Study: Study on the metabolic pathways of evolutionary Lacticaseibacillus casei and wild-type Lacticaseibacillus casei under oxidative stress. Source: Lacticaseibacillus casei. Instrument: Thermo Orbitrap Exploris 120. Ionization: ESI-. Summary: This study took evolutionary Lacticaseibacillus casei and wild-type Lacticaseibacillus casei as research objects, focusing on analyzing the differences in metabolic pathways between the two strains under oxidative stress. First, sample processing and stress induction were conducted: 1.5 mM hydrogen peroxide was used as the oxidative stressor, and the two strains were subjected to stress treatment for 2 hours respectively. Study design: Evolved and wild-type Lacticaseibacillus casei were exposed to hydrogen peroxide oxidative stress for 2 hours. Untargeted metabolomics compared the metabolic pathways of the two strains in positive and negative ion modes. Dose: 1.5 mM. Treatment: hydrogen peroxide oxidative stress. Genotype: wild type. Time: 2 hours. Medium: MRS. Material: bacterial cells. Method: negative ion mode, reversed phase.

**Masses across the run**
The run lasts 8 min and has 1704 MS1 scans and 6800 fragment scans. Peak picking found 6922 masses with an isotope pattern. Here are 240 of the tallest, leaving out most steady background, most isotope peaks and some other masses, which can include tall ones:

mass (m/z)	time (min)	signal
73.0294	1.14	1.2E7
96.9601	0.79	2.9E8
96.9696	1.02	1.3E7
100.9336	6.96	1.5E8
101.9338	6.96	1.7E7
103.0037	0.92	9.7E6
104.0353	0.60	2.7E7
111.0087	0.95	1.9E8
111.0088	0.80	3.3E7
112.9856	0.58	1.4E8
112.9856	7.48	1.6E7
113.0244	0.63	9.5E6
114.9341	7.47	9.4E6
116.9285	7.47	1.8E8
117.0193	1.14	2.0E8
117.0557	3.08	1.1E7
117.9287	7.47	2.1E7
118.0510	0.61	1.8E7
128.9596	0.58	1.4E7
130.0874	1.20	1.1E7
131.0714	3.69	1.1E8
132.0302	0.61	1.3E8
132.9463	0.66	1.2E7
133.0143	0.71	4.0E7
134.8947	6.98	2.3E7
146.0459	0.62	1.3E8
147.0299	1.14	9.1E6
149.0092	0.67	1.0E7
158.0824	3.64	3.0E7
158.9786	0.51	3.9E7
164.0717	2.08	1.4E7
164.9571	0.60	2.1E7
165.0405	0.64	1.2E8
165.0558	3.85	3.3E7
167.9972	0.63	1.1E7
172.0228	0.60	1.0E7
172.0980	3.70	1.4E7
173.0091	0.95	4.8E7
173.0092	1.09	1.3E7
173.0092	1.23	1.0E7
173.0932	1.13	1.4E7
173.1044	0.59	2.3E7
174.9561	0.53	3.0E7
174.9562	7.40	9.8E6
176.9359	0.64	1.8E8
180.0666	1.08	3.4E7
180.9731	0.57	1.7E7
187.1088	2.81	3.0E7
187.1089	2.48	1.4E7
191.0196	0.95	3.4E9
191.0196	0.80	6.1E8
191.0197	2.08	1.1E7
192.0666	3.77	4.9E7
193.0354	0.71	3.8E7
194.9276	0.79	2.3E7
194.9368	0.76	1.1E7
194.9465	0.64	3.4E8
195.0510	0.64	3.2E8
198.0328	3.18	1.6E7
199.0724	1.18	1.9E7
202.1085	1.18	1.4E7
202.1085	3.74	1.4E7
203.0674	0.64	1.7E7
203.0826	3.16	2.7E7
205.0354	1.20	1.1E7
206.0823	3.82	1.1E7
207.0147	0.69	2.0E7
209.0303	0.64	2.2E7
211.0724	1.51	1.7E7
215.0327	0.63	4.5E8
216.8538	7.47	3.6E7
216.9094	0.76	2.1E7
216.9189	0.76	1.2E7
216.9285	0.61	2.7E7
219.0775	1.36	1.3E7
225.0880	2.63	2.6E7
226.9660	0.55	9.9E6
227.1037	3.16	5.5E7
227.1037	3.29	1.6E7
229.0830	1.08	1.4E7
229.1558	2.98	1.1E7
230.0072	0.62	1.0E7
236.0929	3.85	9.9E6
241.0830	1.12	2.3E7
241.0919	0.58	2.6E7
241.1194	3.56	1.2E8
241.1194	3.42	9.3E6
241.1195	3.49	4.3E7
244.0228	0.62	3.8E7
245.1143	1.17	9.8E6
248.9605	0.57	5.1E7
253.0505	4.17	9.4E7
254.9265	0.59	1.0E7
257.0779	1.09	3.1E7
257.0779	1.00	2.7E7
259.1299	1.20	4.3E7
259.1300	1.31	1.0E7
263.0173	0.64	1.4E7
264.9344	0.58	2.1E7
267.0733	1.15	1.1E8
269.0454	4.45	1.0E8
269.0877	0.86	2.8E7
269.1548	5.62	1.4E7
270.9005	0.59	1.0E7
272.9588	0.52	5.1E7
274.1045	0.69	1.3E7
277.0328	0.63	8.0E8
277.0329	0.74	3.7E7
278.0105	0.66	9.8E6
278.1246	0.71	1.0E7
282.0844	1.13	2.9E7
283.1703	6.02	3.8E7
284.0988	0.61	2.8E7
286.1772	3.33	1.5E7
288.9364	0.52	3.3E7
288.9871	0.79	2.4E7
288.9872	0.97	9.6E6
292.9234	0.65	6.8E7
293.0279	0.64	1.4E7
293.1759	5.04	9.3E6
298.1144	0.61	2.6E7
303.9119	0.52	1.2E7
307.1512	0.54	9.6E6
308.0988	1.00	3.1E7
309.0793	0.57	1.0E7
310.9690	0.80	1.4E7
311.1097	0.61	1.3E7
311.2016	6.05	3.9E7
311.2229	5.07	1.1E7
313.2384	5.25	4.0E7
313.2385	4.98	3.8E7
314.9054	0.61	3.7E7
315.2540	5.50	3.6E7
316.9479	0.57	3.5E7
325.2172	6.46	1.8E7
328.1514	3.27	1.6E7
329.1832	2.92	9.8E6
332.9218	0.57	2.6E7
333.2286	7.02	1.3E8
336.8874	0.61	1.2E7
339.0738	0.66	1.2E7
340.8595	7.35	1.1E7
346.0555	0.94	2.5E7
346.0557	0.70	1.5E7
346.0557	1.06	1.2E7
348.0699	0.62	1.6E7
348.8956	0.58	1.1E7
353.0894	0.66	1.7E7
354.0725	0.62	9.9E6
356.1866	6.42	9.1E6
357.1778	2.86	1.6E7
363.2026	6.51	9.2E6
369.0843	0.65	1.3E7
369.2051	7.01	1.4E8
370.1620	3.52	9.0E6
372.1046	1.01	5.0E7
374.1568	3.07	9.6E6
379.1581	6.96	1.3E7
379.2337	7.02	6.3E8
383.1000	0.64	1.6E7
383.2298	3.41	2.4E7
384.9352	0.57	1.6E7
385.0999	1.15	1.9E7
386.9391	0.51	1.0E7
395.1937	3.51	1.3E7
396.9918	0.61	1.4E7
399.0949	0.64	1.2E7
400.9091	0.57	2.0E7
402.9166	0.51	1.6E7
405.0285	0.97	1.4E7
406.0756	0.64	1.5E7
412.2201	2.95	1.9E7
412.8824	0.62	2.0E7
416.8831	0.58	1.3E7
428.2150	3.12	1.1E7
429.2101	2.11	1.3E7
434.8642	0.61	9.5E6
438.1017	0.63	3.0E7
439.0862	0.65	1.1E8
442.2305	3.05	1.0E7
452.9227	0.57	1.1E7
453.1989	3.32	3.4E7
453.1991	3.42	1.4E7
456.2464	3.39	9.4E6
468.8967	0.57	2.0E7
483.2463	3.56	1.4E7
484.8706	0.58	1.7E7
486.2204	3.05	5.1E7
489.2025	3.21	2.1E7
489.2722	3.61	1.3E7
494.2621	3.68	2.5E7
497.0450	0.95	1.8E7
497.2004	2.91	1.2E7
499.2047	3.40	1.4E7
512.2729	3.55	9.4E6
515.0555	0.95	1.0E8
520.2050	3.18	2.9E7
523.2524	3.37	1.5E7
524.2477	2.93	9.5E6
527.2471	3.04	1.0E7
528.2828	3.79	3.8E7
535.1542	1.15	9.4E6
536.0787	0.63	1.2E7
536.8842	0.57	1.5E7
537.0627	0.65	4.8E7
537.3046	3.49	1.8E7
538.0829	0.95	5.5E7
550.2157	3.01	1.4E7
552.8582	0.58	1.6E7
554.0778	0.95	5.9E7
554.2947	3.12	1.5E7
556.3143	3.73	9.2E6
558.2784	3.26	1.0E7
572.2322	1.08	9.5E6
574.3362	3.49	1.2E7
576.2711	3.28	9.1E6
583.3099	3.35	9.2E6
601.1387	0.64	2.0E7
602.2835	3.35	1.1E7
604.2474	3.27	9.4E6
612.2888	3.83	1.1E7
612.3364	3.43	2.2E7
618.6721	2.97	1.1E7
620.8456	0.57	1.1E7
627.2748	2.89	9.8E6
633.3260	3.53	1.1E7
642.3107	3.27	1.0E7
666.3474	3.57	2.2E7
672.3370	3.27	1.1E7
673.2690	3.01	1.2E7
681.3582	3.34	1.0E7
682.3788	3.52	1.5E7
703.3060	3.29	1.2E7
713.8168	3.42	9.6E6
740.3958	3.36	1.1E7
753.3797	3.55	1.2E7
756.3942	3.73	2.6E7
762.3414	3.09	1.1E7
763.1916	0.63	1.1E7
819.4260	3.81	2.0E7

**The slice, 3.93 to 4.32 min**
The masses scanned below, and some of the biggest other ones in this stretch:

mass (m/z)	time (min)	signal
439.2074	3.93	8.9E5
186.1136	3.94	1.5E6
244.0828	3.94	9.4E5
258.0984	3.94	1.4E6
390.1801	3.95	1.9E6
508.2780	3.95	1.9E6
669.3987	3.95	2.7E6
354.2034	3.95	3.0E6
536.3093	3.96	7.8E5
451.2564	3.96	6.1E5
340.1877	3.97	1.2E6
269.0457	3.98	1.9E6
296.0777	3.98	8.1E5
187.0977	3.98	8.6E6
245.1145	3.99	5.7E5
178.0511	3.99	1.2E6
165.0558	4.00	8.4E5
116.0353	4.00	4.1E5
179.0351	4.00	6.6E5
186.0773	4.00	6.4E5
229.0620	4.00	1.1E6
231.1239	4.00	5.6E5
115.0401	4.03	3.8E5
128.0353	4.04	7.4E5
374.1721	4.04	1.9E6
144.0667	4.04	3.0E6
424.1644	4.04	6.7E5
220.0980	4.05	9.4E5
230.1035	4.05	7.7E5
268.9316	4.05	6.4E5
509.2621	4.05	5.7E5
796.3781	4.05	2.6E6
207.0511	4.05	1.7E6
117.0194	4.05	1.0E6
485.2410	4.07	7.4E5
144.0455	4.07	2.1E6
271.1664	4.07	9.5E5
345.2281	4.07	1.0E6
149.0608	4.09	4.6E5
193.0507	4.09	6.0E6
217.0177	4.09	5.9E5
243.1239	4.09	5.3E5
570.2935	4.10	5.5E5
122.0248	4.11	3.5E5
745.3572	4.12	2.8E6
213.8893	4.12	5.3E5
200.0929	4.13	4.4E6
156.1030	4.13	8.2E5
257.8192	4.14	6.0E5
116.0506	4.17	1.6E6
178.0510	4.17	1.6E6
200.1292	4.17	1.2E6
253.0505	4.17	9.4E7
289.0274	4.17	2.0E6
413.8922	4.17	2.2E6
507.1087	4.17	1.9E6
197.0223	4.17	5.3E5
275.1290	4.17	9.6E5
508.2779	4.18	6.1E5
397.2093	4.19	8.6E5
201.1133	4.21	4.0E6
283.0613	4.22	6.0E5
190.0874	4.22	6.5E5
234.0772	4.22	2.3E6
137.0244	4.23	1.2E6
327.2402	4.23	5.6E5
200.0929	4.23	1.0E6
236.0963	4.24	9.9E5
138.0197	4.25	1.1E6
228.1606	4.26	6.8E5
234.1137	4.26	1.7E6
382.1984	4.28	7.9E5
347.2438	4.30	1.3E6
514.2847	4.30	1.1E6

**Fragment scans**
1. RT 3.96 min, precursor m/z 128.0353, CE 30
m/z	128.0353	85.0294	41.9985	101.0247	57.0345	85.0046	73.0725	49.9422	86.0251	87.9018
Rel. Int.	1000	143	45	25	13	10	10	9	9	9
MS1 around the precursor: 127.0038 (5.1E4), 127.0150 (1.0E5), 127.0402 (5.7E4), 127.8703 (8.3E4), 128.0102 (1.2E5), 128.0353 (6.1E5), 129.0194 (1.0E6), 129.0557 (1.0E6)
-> Ion formula C5H6NO3-; adduct and structure open.
Peaks: 128.0353 = precursor | 101.0247 = C4H5O3- (HCN lost) | 86.0251 = C3H4NO2- (C2H2O lost) | 85.0294 = C4H5O2- (HNCO lost) | 57.0345 = C3H5O- (C2HNO2 lost) | 41.9985 = CNO- (C4H6O2 lost)

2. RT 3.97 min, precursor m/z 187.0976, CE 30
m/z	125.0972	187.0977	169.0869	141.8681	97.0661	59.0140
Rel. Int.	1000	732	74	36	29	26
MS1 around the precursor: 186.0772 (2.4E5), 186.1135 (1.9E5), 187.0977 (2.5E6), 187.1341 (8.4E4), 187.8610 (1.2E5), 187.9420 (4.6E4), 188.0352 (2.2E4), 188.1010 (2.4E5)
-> Likely formula C9H16O4 ([M-H]-, ion C9H15O4-).
Peaks: 187.0977 = precursor | 169.0869 = C9H13O3- (H2O lost) | 125.0972 = C8H13O- (CH2O3 lost)
Structure candidates for C9H16O4 [M-H]-, most likely first: Azelaic acid, O=C(O)CCCCCCCC(=O)O (29%) | something else (71%)

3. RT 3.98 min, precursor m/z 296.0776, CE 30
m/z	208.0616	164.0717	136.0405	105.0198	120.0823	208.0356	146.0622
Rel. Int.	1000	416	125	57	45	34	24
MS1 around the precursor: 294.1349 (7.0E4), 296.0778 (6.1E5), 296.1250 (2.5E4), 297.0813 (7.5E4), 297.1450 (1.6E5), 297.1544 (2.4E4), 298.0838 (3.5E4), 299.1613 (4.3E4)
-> Likely formula C13H15NO7 ([M-H]-, ion C13H14NO7-).
Peaks: 208.0616 = C10H10NO4- (C3H4O3 lost) | 164.0717 = C9H10NO2- | 136.0405 = C7H6NO2- | 120.0823 = C8H10N- | 105.0198 = C3H5O4-

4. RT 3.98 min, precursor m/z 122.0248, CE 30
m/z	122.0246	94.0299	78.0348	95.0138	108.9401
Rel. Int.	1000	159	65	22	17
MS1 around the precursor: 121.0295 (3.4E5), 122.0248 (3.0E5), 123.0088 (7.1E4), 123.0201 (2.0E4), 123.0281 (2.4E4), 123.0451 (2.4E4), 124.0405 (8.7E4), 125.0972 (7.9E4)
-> Likely formula C6H5NO2 ([M-H]-, ion C6H4NO2-).
Peaks: 122.0246 = precursor | 95.0138 = C5H3O2- (HCN lost) | 94.0299 = C5H4NO- (CO lost) | 78.0348 = C5H4N- (CO2 lost)
Structure candidates for C6H5NO2 [M-H]-, most likely first: O=C1C=CC(=NO)C=C1 (18%) | 2-hydroxy-4-iminocyclohexa-2,5-dien-1-one, N=C1C=CC(=O)C(O)=C1 (9%) | nicotinic acid, O=C(O)c1cccnc1 (6%) | 5-iminocyclohex-2-ene-1,4-dione, N=C1CC(=O)C=CC1=O (3%) | something else (64%)

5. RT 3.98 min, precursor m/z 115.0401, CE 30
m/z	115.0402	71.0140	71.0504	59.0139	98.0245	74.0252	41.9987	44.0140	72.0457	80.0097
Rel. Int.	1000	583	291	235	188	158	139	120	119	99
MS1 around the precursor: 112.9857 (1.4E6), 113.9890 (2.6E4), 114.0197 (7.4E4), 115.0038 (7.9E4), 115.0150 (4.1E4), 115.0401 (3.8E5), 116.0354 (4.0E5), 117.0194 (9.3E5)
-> Likely formula C5H8O3 ([M-H]-, ion C5H7O3-). Likely class: Fatty Acyls.
Peaks: 115.0402 = precursor | 71.0504 = C4H7O- (CO2 lost) | 71.0140 = C3H3O2- (C2H4O lost) | 59.0139 = C2H3O2- (C3H4O lost)
Structure candidates for C5H8O3 [M-H]-, most likely first: 5-oxopentanoate, O=CCCCC(=O)O (41%) | Levulinic acid, CC(=O)CCC(=O)O (4%) | something else (55%)

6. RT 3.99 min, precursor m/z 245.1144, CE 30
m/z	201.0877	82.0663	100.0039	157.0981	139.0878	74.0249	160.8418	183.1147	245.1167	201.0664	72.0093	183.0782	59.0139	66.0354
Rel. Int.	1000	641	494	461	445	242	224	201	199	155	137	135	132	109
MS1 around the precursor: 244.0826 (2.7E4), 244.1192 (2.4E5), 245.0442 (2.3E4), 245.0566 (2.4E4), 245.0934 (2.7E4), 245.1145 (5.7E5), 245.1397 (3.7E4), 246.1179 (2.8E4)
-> Likely formula C10H18N2O5 ([M-H]-, ion C10H17N2O5-). Likely class: Carboxylic acids and derivatives.
Peaks: 245.1167 = precursor | 201.0877 = C8H13N2O4- (C2H4O lost) | 183.1147 = C9H15N2O2- (CH2O3 lost) | 183.0782 = C8H11N2O3- (C2H6O2 lost) | 157.0981 = C7H13N2O2- (C3H4O3 lost) | 139.0878 = C7H11N2O- | 100.0039 = C3H2NO3- | 82.0663 = C5H8N- | 74.0249 = C2H4NO2- | 72.0093 = C2H2NO2- | 66.0354 = C4H4N- | 59.0139 = C2H3O2-
Structure candidates for C10H18N2O5 [M-H]-, most likely first: CC(C)CC(=NO)C(=O)NC(C(=O)O)C(C)O (in silico) (16%) | something else (84%)

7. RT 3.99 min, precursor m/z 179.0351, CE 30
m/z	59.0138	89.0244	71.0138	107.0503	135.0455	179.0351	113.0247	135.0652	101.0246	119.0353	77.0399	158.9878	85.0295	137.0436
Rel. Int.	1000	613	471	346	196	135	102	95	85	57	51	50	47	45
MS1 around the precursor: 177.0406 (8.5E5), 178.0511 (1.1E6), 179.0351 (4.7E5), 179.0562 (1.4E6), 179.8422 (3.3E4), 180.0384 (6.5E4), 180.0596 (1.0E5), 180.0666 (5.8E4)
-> Ion formula C9H7O4-; adduct and structure open.
Peaks: 179.0351 = precursor | 135.0455 = C8H7O2- (CO2 lost) | 113.0247 = C5H5O3- (C4H2O lost) | 107.0503 = C7H7O- (C2O3 lost) | 77.0399 = C6H5- | 71.0138 = C3H3O2- | 59.0138 = C2H3O2-

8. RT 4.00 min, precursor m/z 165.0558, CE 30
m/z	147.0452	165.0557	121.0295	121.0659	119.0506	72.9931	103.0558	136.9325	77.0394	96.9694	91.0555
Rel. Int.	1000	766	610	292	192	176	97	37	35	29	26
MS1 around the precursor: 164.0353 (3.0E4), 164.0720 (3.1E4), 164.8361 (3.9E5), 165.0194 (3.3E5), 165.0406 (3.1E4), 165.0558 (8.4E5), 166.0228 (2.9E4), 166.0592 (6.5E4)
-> Ion formula C9H9O3-; adduct and structure open. Likely class: Phenylpropanoic acids.
Peaks: 165.0557 = precursor | 147.0452 = C9H7O2- (H2O lost) | 121.0659 = C8H9O- (CO2 lost) | 121.0295 = C7H5O2- (C2H4O lost) | 119.0506 = C8H7O- (CH2O2 lost) | 103.0558 = C8H7- (CH2O3 lost) | 72.9931 = C2HO3- (C7H8 lost)

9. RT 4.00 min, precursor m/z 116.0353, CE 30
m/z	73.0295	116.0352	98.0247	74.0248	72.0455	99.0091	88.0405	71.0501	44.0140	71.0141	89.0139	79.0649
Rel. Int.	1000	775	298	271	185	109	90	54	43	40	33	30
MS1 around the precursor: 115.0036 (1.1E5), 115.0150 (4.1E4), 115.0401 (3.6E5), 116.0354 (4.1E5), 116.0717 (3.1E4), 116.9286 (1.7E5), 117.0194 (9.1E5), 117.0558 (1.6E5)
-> Likely formula C4H7NO3 ([M-H]-, ion C4H6NO3-).
Peaks: 116.0352 = precursor | 99.0091 = C4H3O3- (NH3 lost) | 98.0247 = C4H4NO2- (H2O lost) | 88.0405 = C3H6NO2- (CO lost) | 74.0248 = C2H4NO2- (C2H2O lost) | 73.0295 = C3H5O2- (HNCO lost) | 72.0455 = C3H6NO- (CO2 lost) | 44.0140 = CH2NO- (C3H4O2 lost)
Structure candidates for C4H7NO3 [M-H]-, most likely first: Succinamic acid, NC(=O)CCC(=O)O (10%) | something else (90%)

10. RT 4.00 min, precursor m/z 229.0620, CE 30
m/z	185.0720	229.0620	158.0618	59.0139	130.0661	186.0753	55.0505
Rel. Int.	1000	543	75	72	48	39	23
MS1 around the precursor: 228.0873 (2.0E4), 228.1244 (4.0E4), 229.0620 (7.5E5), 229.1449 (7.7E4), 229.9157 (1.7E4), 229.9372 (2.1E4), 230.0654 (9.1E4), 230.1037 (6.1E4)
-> Likely formula C12H10N2O3 ([M-H]-, ion C12H9N2O3-).
Peaks: 229.0620 = precursor | 185.0720 = C11H9N2O- (CO2 lost) | 158.0618 = C10H8NO- (C2HNO2 lost) | 130.0661 = C9H8N- (C3HNO3 lost) | 59.0139 = C2H3O2-
Structure candidates for C12H10N2O3 [M-H]-, most likely first: O=C1NC(C(=O)O)Cc2c[nH]c3cccc1c23 (25%) | O=C1NC(C(=O)O)Cc2c1[nH]c1ccccc21 (21%) | something else (54%)

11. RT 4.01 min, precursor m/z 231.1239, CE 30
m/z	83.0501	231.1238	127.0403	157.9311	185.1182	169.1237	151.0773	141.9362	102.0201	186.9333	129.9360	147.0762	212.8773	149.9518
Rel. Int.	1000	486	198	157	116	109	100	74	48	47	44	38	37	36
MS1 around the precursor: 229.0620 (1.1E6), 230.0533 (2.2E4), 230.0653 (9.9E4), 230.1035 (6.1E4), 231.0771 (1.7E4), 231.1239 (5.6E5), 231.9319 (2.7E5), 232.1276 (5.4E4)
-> Ion formula C11H19O5-; adduct and structure open.
Peaks: 231.1238 = precursor | 185.1182 = C10H17O3- (CH2O2 lost) | 169.1237 = C10H17O2- (CH2O3 lost) | 151.0773 = C9H11O2- | 127.0403 = C6H7O3- | 83.0501 = C5H7O-

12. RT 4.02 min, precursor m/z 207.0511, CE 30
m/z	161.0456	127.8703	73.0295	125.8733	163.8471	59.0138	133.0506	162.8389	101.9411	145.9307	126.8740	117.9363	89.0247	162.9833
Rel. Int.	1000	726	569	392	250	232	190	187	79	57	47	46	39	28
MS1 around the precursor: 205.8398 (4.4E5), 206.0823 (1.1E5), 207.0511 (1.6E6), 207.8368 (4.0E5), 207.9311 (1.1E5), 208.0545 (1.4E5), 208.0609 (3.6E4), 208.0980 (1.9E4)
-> Ion formula C7H11O7-; adduct and structure open.
Peaks: 161.0456 = C6H9O5- (CH2O2 lost) | 133.0506 = C5H9O4- (C2H2O3 lost) | 73.0295 = C3H5O2- | 59.0138 = C2H3O2-

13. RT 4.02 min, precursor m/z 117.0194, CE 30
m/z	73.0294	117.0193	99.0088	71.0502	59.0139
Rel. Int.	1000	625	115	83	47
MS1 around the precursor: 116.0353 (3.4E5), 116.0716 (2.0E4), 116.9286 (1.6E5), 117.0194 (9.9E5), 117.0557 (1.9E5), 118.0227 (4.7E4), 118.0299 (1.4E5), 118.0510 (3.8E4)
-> Ion formula C4H5O4-; adduct and structure open.
Peaks: 117.0193 = precursor | 99.0088 = C4H3O3- (H2O lost) | 73.0294 = C3H5O2- (CO2 lost) | 59.0139 = C2H3O2- (C2H2O2 lost)

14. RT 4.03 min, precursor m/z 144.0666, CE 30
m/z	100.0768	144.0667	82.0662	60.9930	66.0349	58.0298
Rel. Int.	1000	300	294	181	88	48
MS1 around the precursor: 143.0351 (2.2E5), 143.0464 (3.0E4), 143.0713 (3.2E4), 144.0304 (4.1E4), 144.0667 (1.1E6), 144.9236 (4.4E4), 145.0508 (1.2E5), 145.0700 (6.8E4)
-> Likely formula C6H11NO3 ([M-H]-, ion C6H10NO3-).
Peaks: 144.0667 = precursor | 100.0768 = C5H10NO- (CO2 lost) | 82.0662 = C5H8N- (CH2O3 lost) | 66.0349 = C4H4N- (C2H6O3 lost) | 60.9930 = CHO3- (C5H9N lost) | 58.0298 = C2H4NO- (C4H6O2 lost)
Structure candidates for C6H11NO3 [M-H]-, most likely first: 2-(hydroxyimino)isohexanoic acid, CC(C)CC(=NO)C(=O)O (37%) | something else (63%)

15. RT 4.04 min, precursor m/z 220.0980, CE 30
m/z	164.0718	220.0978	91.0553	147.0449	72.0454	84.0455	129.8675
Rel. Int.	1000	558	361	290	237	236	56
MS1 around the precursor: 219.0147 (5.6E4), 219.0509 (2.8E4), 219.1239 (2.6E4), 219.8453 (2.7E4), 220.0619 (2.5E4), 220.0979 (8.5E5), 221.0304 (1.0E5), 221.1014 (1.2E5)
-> C12H15NO3, seen as [M-H]-; assigned to 3-phenyl-2-(propanoylamino)propanoic acid, CCC(=O)NC(Cc1ccccc1)C(=O)O. Likely class: Carboxylic acids and derivatives.
Peaks: 220.0978 = precursor | 164.0718 = C9H10NO2- from *NC(Cc1ccccc1)C(=O)O | 147.0449 = C9H7O2- from *C(Cc1ccccc1)C(=O)O | 91.0553 = C7H7- from *Cc1ccccc1 | 84.0455 = C4H6NO- | 72.0454 = C3H6NO-
Structure candidates for C12H15NO3 [M-H]-, most likely first: 3-phenyl-2-(propanoylamino)propanoic acid, CCC(=O)NC(Cc1ccccc1)C(=O)O (93%) | something else (7%)

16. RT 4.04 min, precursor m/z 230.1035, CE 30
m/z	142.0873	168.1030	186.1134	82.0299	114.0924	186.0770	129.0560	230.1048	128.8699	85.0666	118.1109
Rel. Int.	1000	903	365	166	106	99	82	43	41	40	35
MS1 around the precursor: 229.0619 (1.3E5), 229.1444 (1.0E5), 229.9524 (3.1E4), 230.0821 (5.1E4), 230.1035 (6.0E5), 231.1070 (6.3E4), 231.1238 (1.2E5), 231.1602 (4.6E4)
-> Likely formula C10H17NO5 ([M-H]-, ion C10H16NO5-).
Peaks: 230.1048 = precursor | 186.1134 = C9H16NO3- (CO2 lost) | 186.0770 = C8H12NO4- (C2H4O lost) | 168.1030 = C9H14NO2- (CH2O3 lost) | 142.0873 = C7H12NO2- (C3H4O3 lost) | 129.0560 = C6H9O3- | 114.0924 = C6H12NO- | 82.0299 = C4H4NO-

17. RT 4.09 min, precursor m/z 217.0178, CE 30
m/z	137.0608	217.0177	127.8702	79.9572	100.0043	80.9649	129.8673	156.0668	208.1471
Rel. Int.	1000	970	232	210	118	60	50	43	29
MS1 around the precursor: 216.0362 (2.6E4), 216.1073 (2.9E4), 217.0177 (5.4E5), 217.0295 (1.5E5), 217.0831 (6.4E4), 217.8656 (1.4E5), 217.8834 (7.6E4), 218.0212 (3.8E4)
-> Likely formula C8H10O5S ([M-H]-, ion C8H9O5S-). Likely class: Organic sulfuric acids and derivatives.
Peaks: 217.0177 = precursor | 137.0608 = C8H9O2- (SO3 lost) | 80.9649 = HO3S-
Structure candidates for C8H10O5S [M-H]-, most likely first: Tyrosol 4-sulfate, O=S(=O)(O)Oc1ccc(CCO)cc1 (22%) | (5-ethyl-2-hydroxyphenyl)oxidanesulfonic acid, CCc1ccc(O)c(OS(=O)(=O)O)c1 (6%) | 2-(methoxymethyl)phenyl hydrogen sulfate, COCc1ccccc1OS(=O)(=O)O (3%) | something else (69%)

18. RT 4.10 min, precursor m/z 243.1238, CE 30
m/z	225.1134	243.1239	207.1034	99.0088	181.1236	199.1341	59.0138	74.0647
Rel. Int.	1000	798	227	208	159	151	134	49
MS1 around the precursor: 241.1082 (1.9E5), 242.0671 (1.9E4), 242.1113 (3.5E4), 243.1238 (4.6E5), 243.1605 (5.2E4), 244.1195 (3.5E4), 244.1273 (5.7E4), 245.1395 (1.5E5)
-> Putatively 4-Oxododecanedioic acid (C12H20O5, [M-H]-): O=C(O)CCCCCCCC(=O)CCC(=O)O.
Peaks: 243.1239 = precursor | 225.1134 = C12H17O4- (H2O lost) | 207.1034 = C12H15O3- (2 H2O lost) | 199.1341 = C11H19O3- (CO2 lost) | 181.1236 = C11H17O2- (CH2O3 lost) | 99.0088 = C4H3O3- from *C(=O)CCC(=O)O

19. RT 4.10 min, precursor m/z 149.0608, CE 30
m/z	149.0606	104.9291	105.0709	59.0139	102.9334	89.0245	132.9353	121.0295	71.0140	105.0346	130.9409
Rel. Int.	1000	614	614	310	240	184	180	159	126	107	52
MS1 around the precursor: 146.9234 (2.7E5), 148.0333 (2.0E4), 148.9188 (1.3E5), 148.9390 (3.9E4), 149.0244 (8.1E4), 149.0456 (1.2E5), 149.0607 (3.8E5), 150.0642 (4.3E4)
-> Likely formula C9H10O2 ([M-H]-, ion C9H9O2-).
Peaks: 149.0606 = precursor | 121.0295 = C7H5O2- (C2H4 lost) | 105.0709 = C8H9- (CO2 lost) | 105.0346 = C7H5O- (C2H4O lost) | 71.0140 = C3H3O2- (C6H6 lost) | 59.0139 = C2H3O2- (C7H6 lost)
Structure candidates for C9H10O2 [M-H]-, most likely first: Hydrocinnamic acid, O=C(O)CCc1ccccc1 (20%) | Hydratropic acid, CC(C(=O)O)c1ccccc1 (11%) | 3,5-dimethylbenzoic acid, Cc1cc(C)cc(C(=O)O)c1 (4%) | 2,4-dimethylbenzoic acid, Cc1ccc(C(=O)O)c(C)c1 (3%) | something else (62%)

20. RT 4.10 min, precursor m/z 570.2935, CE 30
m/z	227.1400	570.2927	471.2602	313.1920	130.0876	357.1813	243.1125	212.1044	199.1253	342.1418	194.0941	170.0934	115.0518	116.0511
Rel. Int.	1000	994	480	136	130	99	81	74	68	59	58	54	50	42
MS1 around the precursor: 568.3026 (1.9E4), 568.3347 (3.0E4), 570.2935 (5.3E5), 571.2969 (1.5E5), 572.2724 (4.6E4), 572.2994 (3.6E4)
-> Likely formula C29H41N5O7 ([M-H]-, ion C29H40N5O7-).
Peaks: 570.2927 = precursor | 471.2602 = C25H35N4O5- (C4H5NO2 lost) | 357.1813 = C20H25N2O4- | 342.1418 = C13H20N5O6- | 313.1920 = C19H25N2O2- | 227.1400 = C11H19N2O3- | 212.1044 = C9H14N3O3- | 194.0941 = C9H12N3O2- | 170.0934 = C7H12N3O2- | 130.0876 = C6H12NO2- | 116.0511 = C8H6N- | 115.0518 = C4H7N2O2-

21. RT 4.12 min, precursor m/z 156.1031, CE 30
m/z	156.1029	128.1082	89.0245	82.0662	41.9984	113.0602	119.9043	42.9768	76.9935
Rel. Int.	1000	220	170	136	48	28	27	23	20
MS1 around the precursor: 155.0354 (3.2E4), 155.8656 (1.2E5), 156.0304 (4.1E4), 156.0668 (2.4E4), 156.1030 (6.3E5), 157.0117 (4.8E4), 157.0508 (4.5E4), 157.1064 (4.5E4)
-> Ion formula C8H14NO2-; adduct and structure open.
Peaks: 156.1029 = precursor | 128.1082 = C7H14NO- (CO lost) | 113.0602 = C6H9O2- (C2H5N lost) | 82.0662 = C5H8N- (C3H6O2 lost) | 41.9984 = CNO-

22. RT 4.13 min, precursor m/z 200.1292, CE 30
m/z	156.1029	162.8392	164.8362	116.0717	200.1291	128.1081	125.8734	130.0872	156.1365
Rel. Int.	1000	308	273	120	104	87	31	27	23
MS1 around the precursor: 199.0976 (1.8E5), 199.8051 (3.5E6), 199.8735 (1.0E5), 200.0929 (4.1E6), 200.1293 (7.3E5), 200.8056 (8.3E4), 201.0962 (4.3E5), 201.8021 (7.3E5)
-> Likely formula C10H19NO3 ([M-H]-, ion C10H18NO3-).
Peaks: 200.1291 = precursor | 156.1029 = C8H14NO2- (C2H4O lost) | 128.1081 = C7H14NO- (C3H4O2 lost) | 116.0717 = C5H10NO2- (C5H8O lost)

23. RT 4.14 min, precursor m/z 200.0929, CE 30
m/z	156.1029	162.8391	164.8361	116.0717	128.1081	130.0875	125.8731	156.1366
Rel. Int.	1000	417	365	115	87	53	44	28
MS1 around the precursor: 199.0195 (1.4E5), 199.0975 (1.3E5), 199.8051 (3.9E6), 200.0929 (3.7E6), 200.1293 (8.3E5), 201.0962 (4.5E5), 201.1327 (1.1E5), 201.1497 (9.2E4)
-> Likely formula C9H15NO4 ([M-H]-, ion C9H14NO4-).
Peaks: 156.1029 = C8H14NO2- (CO2 lost) | 130.0875 = C6H12NO2- (C3H2O2 lost) | 128.1081 = C7H14NO- (C2O3 lost) | 116.0717 = C5H10NO2- (C4H4O2 lost)

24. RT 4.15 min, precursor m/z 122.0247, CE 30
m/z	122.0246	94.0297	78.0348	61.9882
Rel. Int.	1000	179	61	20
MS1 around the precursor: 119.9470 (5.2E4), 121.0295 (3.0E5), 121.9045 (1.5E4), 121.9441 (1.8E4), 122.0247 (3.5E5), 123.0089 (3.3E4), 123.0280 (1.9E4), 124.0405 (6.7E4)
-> Ion formula C6H4NO2-; adduct and structure open. Likely class: Pyridines and derivatives.
Peaks: 122.0246 = precursor | 94.0297 = C5H4NO- (CO lost) | 78.0348 = C5H4N- (CO2 lost)

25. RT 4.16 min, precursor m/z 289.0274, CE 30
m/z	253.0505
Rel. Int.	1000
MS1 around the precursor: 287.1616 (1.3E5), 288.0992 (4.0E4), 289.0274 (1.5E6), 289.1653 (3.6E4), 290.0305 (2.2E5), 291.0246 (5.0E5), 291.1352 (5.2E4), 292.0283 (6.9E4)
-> Likely formula C15H10O4 ([M+Cl]-, ion C15H10ClO4-).
Peaks: 253.0505 = C15H9O4- (HCl lost)
Structure candidates for C15H10O4 [M+Cl]-, most likely first: Chrysin, O=c1cc(-c2ccccc2)oc2cc(O)cc(O)c12 (13%) | something else (87%)

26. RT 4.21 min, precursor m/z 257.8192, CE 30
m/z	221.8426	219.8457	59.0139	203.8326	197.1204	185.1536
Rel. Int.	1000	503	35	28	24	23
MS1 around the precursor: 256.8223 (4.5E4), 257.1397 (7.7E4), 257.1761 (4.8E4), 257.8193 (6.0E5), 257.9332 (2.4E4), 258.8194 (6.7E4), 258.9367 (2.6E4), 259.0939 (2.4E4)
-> Likely inorganic or metal-containing ion.

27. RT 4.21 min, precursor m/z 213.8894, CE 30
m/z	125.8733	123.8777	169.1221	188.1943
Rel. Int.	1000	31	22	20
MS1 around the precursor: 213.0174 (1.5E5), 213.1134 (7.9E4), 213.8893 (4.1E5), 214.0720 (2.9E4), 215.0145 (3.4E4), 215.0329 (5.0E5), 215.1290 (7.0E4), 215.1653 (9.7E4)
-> Likely inorganic or metal-containing ion.

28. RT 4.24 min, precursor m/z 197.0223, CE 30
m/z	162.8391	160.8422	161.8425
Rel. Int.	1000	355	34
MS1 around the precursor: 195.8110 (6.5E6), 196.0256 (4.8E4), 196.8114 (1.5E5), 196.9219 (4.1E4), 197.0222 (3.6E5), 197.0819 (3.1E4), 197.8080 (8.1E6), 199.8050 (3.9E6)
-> Likely inorganic or metal-containing ion. The spectrum may be mixed.

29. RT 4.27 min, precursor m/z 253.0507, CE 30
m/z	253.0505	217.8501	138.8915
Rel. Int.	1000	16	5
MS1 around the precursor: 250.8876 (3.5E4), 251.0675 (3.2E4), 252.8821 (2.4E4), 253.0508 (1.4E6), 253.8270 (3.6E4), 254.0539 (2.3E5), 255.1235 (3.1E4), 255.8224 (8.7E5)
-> Comes out with scan 25, and together they fit one molecule, C15H10O4, as [M+Cl]- there and [M-H]- here. The ion is then C15H9O4-.

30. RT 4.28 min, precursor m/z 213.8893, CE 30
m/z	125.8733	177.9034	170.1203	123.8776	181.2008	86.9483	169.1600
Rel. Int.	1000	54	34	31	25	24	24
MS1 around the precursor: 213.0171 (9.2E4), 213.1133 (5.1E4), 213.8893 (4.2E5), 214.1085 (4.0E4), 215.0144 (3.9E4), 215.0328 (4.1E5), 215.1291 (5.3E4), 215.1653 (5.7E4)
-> Likely inorganic or metal-containing ion. This scan alone may not settle the call.

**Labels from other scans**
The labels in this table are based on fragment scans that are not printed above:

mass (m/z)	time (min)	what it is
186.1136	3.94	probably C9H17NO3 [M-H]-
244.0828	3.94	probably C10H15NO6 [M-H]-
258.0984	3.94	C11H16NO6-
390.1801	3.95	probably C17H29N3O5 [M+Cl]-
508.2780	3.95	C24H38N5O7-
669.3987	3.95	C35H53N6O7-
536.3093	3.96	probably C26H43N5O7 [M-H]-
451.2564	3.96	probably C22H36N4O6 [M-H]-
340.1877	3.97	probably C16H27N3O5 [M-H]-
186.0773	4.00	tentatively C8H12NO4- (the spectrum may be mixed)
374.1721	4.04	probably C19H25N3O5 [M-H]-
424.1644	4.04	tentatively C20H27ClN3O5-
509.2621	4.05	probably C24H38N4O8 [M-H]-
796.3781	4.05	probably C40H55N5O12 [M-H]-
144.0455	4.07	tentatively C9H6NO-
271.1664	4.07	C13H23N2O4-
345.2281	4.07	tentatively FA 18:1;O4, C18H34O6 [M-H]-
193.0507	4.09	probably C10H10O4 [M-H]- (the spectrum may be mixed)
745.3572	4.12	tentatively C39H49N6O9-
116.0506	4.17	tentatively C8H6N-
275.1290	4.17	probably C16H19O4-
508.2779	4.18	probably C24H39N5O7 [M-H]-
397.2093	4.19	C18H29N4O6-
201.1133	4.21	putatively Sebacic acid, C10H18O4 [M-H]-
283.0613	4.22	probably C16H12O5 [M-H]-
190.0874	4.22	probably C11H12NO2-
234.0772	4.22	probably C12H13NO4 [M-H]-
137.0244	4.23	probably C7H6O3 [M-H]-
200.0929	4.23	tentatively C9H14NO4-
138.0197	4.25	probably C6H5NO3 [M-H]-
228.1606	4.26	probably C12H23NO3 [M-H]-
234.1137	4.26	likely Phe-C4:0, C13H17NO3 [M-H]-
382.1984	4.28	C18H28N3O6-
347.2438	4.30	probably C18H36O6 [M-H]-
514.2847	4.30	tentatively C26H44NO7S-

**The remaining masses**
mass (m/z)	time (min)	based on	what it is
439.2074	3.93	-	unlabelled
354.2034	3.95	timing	probably [M-H]- of the molecule that gives 390.1801 (C17H29N3O5)
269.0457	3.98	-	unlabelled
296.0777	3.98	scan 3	probably C13H15NO7 [M-H]-
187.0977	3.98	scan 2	probably C9H16O4 [M-H]-
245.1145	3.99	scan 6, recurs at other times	probably C10H18N2O5 [M-H]- (perhaps background, or a peak's tail)
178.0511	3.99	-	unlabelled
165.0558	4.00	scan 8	C9H9O3-
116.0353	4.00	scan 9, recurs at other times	probably C4H7NO3 [M-H]- (perhaps background, or a peak's tail)
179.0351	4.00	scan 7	C9H7O4-
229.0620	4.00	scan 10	probably C12H10N2O3 [M-H]-
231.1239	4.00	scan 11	C11H19O5-
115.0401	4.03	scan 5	probably C5H8O3 [M-H]-
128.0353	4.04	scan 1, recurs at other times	C5H6NO3- (perhaps background, or a peak's tail)
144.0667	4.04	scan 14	probably C6H11NO3 [M-H]-
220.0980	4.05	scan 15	3-phenyl-2-(propanoylamino)propanoic acid, C12H15NO3 [M-H]-
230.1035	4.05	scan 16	probably C10H17NO5 [M-H]-
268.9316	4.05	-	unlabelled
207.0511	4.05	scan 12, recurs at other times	C7H11O7- (perhaps background, or a peak's tail)
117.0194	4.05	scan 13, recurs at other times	C4H5O4- (perhaps background, or a peak's tail)
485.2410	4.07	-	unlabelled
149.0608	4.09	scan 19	probably C9H10O2 [M-H]-
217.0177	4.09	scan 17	probably C8H10O5S [M-H]-
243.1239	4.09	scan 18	putatively 4-Oxododecanedioic acid, C12H20O5 [M-H]-
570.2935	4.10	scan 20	probably C29H41N5O7 [M-H]-
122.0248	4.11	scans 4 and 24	probably C6H5NO2 [M-H]-
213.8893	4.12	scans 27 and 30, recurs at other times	probably an inorganic or metal-containing ion (perhaps background, or a peak's tail)
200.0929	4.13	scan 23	probably C9H15NO4 [M-H]-
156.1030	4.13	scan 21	C8H14NO2-
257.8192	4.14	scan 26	probably an inorganic or metal-containing ion
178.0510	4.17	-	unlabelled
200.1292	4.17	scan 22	probably C10H19NO3 [M-H]-
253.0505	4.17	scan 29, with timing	probably [M-H]- of the molecule that gives 289.0274 (C15H10O4)
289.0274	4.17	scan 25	probably C15H10O4 [M+Cl]-
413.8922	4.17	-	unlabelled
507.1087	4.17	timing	probably [2M-H]- of the molecule that gives 289.0274 (C15H10O4)
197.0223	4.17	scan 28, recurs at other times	probably an inorganic or metal-containing ion (perhaps background, or a peak's tail)
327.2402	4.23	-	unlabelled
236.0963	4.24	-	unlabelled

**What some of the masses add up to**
- At 3.95 min, 2 masses probably come from one molecule, C17H29N3O5: 390.1801 [M+Cl]- and 354.2034 [M-H]-.
- At 4.17 min, 3 masses probably come from one molecule, C15H10O4: 289.0274 [M+Cl]-, 253.0505 [M-H]- and 507.1087 [2M-H]-.